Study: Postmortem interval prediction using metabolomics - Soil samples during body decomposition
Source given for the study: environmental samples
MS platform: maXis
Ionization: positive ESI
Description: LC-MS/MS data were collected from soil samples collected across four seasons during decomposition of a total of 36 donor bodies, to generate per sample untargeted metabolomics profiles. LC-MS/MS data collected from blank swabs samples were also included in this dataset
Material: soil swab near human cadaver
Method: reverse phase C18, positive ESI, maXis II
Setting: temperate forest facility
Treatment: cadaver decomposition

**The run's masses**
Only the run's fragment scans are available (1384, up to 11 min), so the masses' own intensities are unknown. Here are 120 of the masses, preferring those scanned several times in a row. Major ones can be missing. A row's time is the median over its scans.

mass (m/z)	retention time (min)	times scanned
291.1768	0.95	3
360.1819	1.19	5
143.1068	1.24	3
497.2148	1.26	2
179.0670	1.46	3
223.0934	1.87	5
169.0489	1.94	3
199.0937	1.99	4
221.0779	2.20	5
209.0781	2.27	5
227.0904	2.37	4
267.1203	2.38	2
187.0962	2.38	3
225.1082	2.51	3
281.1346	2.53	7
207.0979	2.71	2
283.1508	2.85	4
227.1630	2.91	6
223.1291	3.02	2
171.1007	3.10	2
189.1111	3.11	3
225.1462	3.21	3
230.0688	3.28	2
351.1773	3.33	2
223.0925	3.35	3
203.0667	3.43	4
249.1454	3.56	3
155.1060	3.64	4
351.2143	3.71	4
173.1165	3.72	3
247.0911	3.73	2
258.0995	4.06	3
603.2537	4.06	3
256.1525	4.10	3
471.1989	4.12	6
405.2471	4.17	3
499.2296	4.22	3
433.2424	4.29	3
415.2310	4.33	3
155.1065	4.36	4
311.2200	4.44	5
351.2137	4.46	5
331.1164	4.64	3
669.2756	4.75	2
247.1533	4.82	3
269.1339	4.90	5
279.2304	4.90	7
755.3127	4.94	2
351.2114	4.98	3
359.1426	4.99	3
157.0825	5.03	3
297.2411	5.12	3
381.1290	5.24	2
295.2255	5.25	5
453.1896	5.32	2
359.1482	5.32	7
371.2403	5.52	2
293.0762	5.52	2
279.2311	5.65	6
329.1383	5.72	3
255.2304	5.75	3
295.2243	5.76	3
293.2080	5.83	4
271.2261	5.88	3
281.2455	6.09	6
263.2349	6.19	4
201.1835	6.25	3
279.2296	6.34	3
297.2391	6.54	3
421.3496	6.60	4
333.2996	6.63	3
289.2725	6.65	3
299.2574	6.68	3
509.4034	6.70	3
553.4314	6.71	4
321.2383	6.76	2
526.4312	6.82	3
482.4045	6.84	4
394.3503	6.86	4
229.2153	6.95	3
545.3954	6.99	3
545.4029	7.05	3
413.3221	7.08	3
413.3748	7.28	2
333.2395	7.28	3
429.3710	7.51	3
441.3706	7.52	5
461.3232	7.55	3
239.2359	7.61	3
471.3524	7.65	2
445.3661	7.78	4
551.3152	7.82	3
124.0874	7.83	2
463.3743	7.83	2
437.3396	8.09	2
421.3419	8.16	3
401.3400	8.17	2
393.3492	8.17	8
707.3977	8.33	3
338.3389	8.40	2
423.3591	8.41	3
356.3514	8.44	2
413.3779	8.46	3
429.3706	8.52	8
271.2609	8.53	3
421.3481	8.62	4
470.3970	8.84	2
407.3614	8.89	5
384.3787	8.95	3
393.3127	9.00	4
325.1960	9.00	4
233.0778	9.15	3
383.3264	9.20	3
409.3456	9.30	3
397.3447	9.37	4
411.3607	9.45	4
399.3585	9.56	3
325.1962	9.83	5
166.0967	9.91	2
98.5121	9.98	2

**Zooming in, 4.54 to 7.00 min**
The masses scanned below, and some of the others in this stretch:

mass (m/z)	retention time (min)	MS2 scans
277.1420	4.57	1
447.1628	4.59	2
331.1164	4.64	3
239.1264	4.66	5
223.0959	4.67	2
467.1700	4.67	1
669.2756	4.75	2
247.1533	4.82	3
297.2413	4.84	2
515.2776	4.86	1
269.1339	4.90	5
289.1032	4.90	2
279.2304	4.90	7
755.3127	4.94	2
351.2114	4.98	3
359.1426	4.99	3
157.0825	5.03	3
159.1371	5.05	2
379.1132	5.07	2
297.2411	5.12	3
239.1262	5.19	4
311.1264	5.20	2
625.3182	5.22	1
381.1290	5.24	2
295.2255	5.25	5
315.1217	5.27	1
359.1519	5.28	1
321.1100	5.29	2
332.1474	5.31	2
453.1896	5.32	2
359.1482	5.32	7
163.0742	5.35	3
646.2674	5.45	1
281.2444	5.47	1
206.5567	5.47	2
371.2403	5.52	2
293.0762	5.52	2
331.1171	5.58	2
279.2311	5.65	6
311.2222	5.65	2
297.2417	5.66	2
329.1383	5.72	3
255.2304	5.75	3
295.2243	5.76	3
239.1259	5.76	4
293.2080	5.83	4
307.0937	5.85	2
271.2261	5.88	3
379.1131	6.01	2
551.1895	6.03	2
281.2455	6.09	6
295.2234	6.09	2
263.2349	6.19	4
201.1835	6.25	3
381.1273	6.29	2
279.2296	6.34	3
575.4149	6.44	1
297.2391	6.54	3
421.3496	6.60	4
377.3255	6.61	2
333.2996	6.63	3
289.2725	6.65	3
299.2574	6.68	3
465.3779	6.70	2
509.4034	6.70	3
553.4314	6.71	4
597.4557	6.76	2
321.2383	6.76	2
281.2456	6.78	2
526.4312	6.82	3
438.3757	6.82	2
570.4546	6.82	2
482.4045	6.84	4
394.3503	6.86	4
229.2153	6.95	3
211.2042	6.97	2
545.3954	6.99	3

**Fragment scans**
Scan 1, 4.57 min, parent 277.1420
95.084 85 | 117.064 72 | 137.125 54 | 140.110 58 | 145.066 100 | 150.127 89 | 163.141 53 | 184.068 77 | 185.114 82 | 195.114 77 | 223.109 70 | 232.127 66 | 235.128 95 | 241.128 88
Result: Losses from the precursor: 3 H2O to 223.109. Fragments with one fitting formula: 117.064 C4H9N2O2+.

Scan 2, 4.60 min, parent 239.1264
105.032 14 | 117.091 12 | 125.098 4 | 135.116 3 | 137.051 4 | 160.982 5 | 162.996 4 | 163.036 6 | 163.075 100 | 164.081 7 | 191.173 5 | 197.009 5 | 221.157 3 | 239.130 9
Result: Likely formula C13H18O4 ([M+H]+, ion C13H19O4+).
Fragment ions:
  105.032 C7H5O+
  117.091 C6H13O2+
  125.098 C8H13O+
  163.075 C10H11O2+ (C3H8O2 lost)
  239.130 precursor

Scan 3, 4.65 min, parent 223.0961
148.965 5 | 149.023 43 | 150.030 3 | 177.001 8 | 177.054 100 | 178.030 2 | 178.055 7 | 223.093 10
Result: C12H14O4, seen as [M+H]+; assigned to Diethyl phthalate, CCOC(=O)c1ccccc1C(=O)OCC.
Candidates for C12H14O4 [M+H]+, with the chance of each:
  Diethyl phthalate, CCOC(=O)c1ccccc1C(=O)OCC: 0.94
  not listed: 0.06
Fragment ions:
  149.023 C8H5O3+ (C4H10O lost)
  177.054 C10H9O3+ (C2H6O lost)

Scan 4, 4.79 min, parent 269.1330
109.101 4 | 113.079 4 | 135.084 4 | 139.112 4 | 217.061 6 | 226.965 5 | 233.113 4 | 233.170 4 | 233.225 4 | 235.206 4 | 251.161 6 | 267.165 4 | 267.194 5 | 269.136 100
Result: Best ion formula, uncertain: C12H22NaO5+. This ion alone may not settle the call.

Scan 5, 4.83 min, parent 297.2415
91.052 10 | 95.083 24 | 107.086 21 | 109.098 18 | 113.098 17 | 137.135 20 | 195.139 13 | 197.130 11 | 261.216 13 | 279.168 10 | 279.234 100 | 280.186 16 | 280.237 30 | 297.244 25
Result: Ion formula C18H33O3+; adduct and structure open.
Candidates for C18H32O3 [M+H]+, with the chance of each:
  Rhizobialide, CCCCCCC(=O)CCCCCCCC1CCC(=O)O1: 0.10
  not listed: 0.90
Fragment ions:
  107.086 C8H11+
  113.098 C7H13O+
  195.139 C12H19O2+
  279.234 C18H31O2+ (H2O lost)
  297.244 precursor

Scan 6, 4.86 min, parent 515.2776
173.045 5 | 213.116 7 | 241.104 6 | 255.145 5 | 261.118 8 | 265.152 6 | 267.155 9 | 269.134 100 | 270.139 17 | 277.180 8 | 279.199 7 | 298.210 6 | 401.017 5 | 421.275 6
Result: Tentatively dibutyl (s)-malate, CCCCOC(=O)CC(O)C(=O)OCCCC (C12H22O5, [2M+Na]+). This ion alone may not settle the call.
Fragment ions:
  173.045 C7H9O5+
  255.145 C10H23O7+
  267.155 C13H24NaO4+
  279.199 C17H27O3+
  421.275 C21H41O8+ (C3H3NaO2 lost)

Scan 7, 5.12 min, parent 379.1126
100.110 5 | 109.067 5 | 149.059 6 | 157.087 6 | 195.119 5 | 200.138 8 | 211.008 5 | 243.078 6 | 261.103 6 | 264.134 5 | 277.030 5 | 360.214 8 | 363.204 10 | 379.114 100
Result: Best ion formula, uncertain: C20H20NaO6+. This ion alone may not settle the call.

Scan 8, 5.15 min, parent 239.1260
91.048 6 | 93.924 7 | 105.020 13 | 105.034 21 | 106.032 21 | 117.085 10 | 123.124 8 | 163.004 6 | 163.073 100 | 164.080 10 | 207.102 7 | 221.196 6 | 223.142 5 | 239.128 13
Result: Ion formula C13H19O4+; adduct and structure open. A better scan would help confirm this. Much of the strong signal is not assigned to this ion.

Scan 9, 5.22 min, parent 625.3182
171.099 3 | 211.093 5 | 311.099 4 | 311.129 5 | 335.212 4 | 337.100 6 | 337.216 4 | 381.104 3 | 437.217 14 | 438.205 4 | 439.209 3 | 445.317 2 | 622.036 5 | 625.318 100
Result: Best ion formula, uncertain: C30H50NaO12+.
Fragment ions:
  171.099 C7H16NaO3+
  211.093 C9H16NaO4+
  311.099 C11H19O10+
  625.318 precursor

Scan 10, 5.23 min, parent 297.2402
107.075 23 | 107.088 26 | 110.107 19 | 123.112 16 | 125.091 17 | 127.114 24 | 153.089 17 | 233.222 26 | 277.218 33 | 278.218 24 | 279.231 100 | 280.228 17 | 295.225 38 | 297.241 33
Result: Best ion formula, uncertain: C18H33O3+. Much of the strong signal is not assigned to this ion.

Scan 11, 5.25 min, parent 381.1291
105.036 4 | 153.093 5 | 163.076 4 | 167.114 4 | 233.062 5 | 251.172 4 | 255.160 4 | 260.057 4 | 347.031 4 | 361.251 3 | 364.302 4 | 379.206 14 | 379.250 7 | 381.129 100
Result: Ion formula C20H22NaO6+; adduct and structure open. This ion alone may not settle the call.

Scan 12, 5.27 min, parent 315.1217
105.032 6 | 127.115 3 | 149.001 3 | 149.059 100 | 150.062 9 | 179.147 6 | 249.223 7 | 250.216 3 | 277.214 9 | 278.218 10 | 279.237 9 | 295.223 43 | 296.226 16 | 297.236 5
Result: [M+H]+ of C18H18O5; a weak lead is Diethylene glycol dibenzoate, O=C(OCCOCCOC(=O)c1ccccc1)c1ccccc1 or something close to it.
Candidates for C18H18O5 [M+H]+, with the chance of each:
  Diethylene glycol dibenzoate, O=C(OCCOCCOC(=O)c1ccccc1)c1ccccc1: 0.43
  not listed: 0.57
Fragment ions:
  105.032 C7H5O+
  149.059 C9H9O2+

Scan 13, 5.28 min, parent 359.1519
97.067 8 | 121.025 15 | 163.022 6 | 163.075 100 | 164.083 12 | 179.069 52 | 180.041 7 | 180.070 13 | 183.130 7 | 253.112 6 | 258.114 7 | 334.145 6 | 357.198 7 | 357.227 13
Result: Likely formula C20H22O6 ([M+H]+, ion C20H23O6+). A better scan would help confirm this.
Fragment ions:
  163.075 C10H11O2+
  179.069 C10H11O3+

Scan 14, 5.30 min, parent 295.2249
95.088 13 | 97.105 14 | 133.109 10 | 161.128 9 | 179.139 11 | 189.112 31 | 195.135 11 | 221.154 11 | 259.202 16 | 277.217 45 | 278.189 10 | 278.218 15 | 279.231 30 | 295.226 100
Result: Best ion formula, uncertain: C18H31O3+.

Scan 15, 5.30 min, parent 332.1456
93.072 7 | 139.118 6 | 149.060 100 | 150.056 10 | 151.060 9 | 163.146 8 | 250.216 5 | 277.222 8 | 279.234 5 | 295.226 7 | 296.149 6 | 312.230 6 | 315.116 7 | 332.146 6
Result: Likely formula C18H18O5 ([M+NH4]+, ion C18H22NO5+). A better scan would help confirm this.
Candidates for C18H18O5 [M+NH4]+, with the chance of each:
  Diethylene glycol dibenzoate, O=C(OCCOCCOC(=O)c1ccccc1)c1ccccc1: 0.32
  not listed: 0.68
Fragment ions:
  149.060 C9H9O2+
  150.056 C8H8NO2+
  151.060 C5H11O5+
  163.146 C12H19+
  332.146 precursor

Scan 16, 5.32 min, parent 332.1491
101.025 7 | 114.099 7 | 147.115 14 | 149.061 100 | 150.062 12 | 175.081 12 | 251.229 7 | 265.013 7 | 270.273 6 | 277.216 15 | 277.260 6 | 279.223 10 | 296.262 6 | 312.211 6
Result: Ion formula C18H22NO5+; adduct and structure open. A better scan would help confirm this.
Fragment ions:
  147.115 C11H15+
  149.061 C9H9O2+

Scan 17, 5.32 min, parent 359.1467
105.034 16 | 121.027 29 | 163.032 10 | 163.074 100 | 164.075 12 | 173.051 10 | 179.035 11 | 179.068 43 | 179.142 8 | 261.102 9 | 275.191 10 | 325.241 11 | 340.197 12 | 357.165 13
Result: Likely formula C20H22O6 ([M+H]+, ion C20H23O6+).
Fragment ions:
  105.034 C7H5O+
  121.027 C7H5O2+
  163.074 C10H11O2+
  179.035 C9H7O4+
  179.142 C12H19O+

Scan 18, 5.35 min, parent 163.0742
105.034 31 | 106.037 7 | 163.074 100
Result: Ion formula C10H11O2+; adduct and structure open. A better scan would help confirm this.
Candidates for C10H10O2 [M+H]+, with the chance of each:
  Benzoylacetone, CC(=O)CC(=O)c1ccccc1: 0.37
  Allyl benzoate, C=CCOC(=O)c1ccccc1: 0.16
  not listed: 0.47
Fragment ions:
  105.034 C7H5O+ (C3H6O lost)
  163.074 precursor

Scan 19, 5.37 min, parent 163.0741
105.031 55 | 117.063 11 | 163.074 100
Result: Ion formula C10H11O2+; adduct and structure open. A better scan would help confirm this.

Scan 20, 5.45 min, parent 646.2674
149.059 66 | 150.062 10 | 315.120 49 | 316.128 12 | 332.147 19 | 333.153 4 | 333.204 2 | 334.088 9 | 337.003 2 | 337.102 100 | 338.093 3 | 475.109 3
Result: Tentatively Diethylene glycol dibenzoate, O=C(OCCOCCOC(=O)c1ccccc1)c1ccccc1 (C18H18O5, [2M+NH4]+). This ion alone may not settle the call.
Fragment ions:
  149.059 C9H9O2+

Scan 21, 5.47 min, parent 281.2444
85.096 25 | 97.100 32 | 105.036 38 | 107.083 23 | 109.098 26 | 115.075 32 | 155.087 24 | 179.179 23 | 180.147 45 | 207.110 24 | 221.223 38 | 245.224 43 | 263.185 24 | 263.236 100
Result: Tentatively the lipid FA 18:2 (C18H32O2, [M+H]+). Much of the strong signal is not assigned to this ion.

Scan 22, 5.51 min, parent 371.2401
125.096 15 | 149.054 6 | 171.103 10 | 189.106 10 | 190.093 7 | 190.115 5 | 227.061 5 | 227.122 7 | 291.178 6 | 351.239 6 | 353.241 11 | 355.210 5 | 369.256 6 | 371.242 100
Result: Best ion formula, uncertain: C20H35O6+. This ion alone may not settle the call.

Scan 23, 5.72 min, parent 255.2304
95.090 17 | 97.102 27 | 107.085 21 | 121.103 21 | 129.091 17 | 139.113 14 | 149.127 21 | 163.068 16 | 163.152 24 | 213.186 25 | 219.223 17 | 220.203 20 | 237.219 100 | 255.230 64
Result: Ion formula C16H31O2+; adduct and structure open.
Fragment ions:
  97.102 C7H13+
  107.085 C8H11+
  121.103 C9H13+
  129.091 C7H13O2+
  139.113 C9H15O+
  213.186 C13H25O2+ (C3H6 lost)
  237.219 C16H29O+ (H2O lost)
  255.230 precursor

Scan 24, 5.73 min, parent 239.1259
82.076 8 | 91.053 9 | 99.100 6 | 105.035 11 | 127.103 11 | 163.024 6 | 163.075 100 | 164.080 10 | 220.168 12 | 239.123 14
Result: Likely formula C13H18O4 ([M+H]+, ion C13H19O4+).
Fragment ions:
  91.053 C7H7+
  105.035 C7H5O+
  163.075 C10H11O2+ (C3H8O2 lost)

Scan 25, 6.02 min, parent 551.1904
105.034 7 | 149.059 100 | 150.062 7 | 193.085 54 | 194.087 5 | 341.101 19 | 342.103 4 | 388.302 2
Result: Likely formula C30H30O10 ([M+H]+, ion C30H31O10+).
Candidates for C30H30O10 [M+H]+, with the chance of each:
  O=C(OCCOCCOC(=O)c1ccccc1C(=O)OCCOCCOC(=O)c1ccccc1)c1ccccc1 (in silico): 0.22
  not listed: 0.78
Fragment ions:
  105.034 C7H5O+
  149.059 C9H9O2+
  193.085 C11H13O3+
  341.101 C19H17O6+

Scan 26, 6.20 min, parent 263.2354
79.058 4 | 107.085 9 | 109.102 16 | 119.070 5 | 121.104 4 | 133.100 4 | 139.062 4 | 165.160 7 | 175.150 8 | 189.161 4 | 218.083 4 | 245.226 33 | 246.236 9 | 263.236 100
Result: Ion formula C18H31O+; adduct and structure open.
Fragment ions:
  107.085 C8H11+
  109.102 C8H13+
  133.100 C10H13+
  175.150 C13H19+ (C5H12O lost)
  189.161 C14H21+ (C4H10O lost)
  245.226 C18H29+ (H2O lost)
  263.236 precursor

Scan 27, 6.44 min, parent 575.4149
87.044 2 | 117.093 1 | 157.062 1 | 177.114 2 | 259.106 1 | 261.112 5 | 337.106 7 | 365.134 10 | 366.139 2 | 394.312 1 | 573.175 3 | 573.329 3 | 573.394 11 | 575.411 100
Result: Fragments with one fitting formula: 117.093 C6H13O2+, 87.044 C4H7O2+.

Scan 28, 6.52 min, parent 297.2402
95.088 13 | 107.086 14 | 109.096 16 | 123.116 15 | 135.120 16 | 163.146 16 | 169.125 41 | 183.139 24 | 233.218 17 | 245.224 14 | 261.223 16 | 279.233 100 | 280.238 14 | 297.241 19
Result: Ion formula C18H33O3+; adduct and structure open.
Fragment ions:
  107.086 C8H11+
  123.116 C9H15+
  163.146 C12H19+
  183.139 C11H19O2+
  261.223 C18H29O+ (2 H2O lost)
  279.233 C18H31O2+ (H2O lost)
  297.241 precursor

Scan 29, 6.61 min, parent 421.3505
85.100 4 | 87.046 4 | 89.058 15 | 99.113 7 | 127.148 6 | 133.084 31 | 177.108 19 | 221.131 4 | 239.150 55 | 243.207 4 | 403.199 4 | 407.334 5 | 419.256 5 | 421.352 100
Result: Likely formula C23H48O6 ([M+H]+, ion C23H49O6+). Class: Organooxygen compounds.
Candidates for C23H48O6 [M+H]+, with the chance of each:
  2-[2-[2-[2-(2-tridecoxyethoxy)ethoxy]ethoxy]ethoxy]ethanol, CCCCCCCCCCCCCOCCOCCOCCOCCOCCO: 0.38
  CCCCCCCOCCOCCOCCOCCOCCOCCCCCC: 0.09
  CCCCCCCCOCCOCCOCCOCCOCCOCCCCC: 0.04
  CCCCCCCCC(CCCC)OCCOCCOCCOCCOCCO: 0.03
  CCCCCCCC(CCCCC)OCCOCCOCCOCCOCCO: 0.03
  not listed: 0.43
Fragment ions:
  85.100 C6H13+
  127.148 C9H19+
  239.150 C10H23O6+
  407.334 C22H47O6+ (CH2 lost)
  421.352 precursor

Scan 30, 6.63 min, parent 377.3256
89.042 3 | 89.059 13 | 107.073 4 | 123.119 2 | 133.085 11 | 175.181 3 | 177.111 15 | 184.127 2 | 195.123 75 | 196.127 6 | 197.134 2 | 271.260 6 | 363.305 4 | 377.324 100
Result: Likely formula C21H44O5 ([M+H]+, ion C21H45O5+).
Candidates for C21H44O5 [M+H]+, with the chance of each:
  2-[2-[2-(2-tridecoxyethoxy)ethoxy]ethoxy]ethanol, CCCCCCCCCCCCCOCCOCCOCCOCCO: 0.43
  2-[2-[2-[2-(11-methyldodecoxy)ethoxy]ethoxy]ethoxy]ethanol, CC(C)CCCCCCCCCCOCCOCCOCCOCCO: 0.05
  not listed: 0.52
Fragment ions:
  195.123 C8H19O5+
  271.260 C17H35O2+
  377.324 precursor

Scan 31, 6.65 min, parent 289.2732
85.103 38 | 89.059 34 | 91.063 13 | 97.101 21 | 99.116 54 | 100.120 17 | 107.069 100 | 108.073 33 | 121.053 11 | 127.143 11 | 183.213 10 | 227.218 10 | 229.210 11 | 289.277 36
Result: Likely formula C17H36O3 ([M+H]+, ion C17H37O3+).
Candidates for C17H36O3 [M+H]+, with the chance of each:
  2-(2-tridecoxyethoxy)ethanol, CCCCCCCCCCCCCOCCOCCO: 0.39
  2-[2-(11-methyldodecoxy)ethoxy]ethanol, CC(C)CCCCCCCCCCOCCOCCO: 0.04
  not listed: 0.57
Fragment ions:
  85.103 C6H13+
  97.101 C7H13+
  99.116 C7H15+
  107.069 C4H11O3+
  289.277 precursor

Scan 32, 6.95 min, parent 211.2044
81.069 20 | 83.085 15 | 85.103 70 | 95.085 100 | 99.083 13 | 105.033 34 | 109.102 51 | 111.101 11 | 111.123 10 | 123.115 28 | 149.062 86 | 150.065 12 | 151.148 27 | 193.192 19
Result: Ion formula C14H27O+; adduct and structure open.
Fragment ions:
  81.069 C6H9+
  83.085 C6H11+
  85.103 C6H13+
  95.085 C7H11+
  109.102 C8H13+
  151.148 C11H19+ (C3H8O lost)

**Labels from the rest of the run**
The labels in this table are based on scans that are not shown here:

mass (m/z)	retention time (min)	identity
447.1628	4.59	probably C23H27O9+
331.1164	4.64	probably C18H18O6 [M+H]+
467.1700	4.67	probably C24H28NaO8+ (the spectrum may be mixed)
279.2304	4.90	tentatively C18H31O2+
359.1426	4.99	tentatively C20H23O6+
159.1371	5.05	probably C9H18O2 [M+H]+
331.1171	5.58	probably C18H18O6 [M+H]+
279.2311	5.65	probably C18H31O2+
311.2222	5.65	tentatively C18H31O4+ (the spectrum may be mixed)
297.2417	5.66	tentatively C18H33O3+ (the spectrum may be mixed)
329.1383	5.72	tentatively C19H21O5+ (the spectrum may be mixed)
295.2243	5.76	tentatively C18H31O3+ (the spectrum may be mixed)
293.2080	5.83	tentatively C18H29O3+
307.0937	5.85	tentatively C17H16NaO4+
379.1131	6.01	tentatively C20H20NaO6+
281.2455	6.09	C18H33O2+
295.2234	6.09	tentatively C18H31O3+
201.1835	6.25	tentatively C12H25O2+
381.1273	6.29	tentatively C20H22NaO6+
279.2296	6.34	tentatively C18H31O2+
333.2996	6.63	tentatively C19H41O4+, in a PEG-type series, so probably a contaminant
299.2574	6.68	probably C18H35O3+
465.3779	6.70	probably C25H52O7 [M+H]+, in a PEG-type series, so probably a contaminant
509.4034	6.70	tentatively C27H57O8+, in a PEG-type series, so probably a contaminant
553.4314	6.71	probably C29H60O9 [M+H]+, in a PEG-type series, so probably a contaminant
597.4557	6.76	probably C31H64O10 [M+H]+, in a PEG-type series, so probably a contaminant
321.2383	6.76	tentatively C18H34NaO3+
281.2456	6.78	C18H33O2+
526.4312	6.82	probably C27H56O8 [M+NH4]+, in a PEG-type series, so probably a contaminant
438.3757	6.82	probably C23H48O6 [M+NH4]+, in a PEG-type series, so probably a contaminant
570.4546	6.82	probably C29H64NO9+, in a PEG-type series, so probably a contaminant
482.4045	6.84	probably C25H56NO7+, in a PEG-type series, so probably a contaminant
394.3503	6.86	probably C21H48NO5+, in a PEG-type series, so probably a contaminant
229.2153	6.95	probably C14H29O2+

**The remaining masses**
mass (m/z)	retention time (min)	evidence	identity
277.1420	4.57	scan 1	not assigned
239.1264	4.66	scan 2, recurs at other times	probably C13H18O4 [M+H]+ (perhaps background, or a peak's tail)
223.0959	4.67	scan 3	Diethyl phthalate, C12H14O4 [M+H]+, usually a lab contaminant
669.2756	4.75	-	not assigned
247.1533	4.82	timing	probably [M+H]+ of the molecule that gives 515.2776 (tentatively dibutyl (s)-malate), usually a lab contaminant
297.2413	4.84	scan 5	C18H33O3+
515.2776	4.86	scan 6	tentatively dibutyl (s)-malate, C12H22O5 [2M+Na]+, usually a lab contaminant
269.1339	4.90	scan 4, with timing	probably [M+Na]+ of the molecule that gives 515.2776 (tentatively dibutyl (s)-malate), usually a lab contaminant
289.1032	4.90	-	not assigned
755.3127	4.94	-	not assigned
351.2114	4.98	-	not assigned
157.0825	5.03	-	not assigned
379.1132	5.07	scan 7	tentatively C20H20NaO6+
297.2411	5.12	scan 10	tentatively C18H33O3+ (the spectrum may be mixed)
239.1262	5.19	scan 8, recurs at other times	probably C13H19O4+ (the spectrum may be mixed) (perhaps background, or a peak's tail)
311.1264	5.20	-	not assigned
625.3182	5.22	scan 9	tentatively C30H50NaO12+
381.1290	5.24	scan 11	probably C20H22NaO6+
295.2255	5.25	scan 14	tentatively C18H31O3+
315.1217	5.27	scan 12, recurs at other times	tentatively Diethylene glycol dibenzoate or an isomer, C18H18O5 [M+H]+, usually a lab contaminant (perhaps background, or a peak's tail)
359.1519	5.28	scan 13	probably C20H22O6 [M+H]+
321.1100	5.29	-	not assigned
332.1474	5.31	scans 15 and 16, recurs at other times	probably C18H18O5 [M+NH4]+ (perhaps background, or a peak's tail)
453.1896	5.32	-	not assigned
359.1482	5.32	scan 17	probably C20H22O6 [M+H]+
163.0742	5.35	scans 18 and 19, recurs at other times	probably C10H11O2+ (perhaps background, or a peak's tail)
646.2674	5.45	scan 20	tentatively Diethylene glycol dibenzoate, C18H18O5 [2M+NH4]+, usually a lab contaminant
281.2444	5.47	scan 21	tentatively FA 18:2, C18H32O2 [M+H]+ (the spectrum may be mixed)
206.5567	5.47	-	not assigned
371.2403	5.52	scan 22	tentatively C20H35O6+
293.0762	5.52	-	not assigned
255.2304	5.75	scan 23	C16H31O2+
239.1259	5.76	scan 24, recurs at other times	probably C13H18O4 [M+H]+ (perhaps background, or a peak's tail)
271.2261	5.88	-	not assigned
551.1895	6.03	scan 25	probably C30H30O10 [M+H]+
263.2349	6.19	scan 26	C18H31O+
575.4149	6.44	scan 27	not assigned
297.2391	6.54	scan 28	C18H33O3+
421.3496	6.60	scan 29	probably C23H48O6 [M+H]+, in a PEG-type series, so probably a contaminant
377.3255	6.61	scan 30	probably C21H44O5 [M+H]+, in a PEG-type series, so probably a contaminant
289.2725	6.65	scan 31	probably C17H36O3 [M+H]+, in a PEG-type series, so probably a contaminant
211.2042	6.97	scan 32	C14H27O+
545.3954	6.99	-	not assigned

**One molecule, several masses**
- At 4.86 min, 3 masses probably come from one molecule, tentatively dibutyl (s)-malate (C12H22O5), usually a lab contaminant: 515.2776 [2M+Na]+, 247.1533 [M+H]+ and 269.1339 [M+Na]+.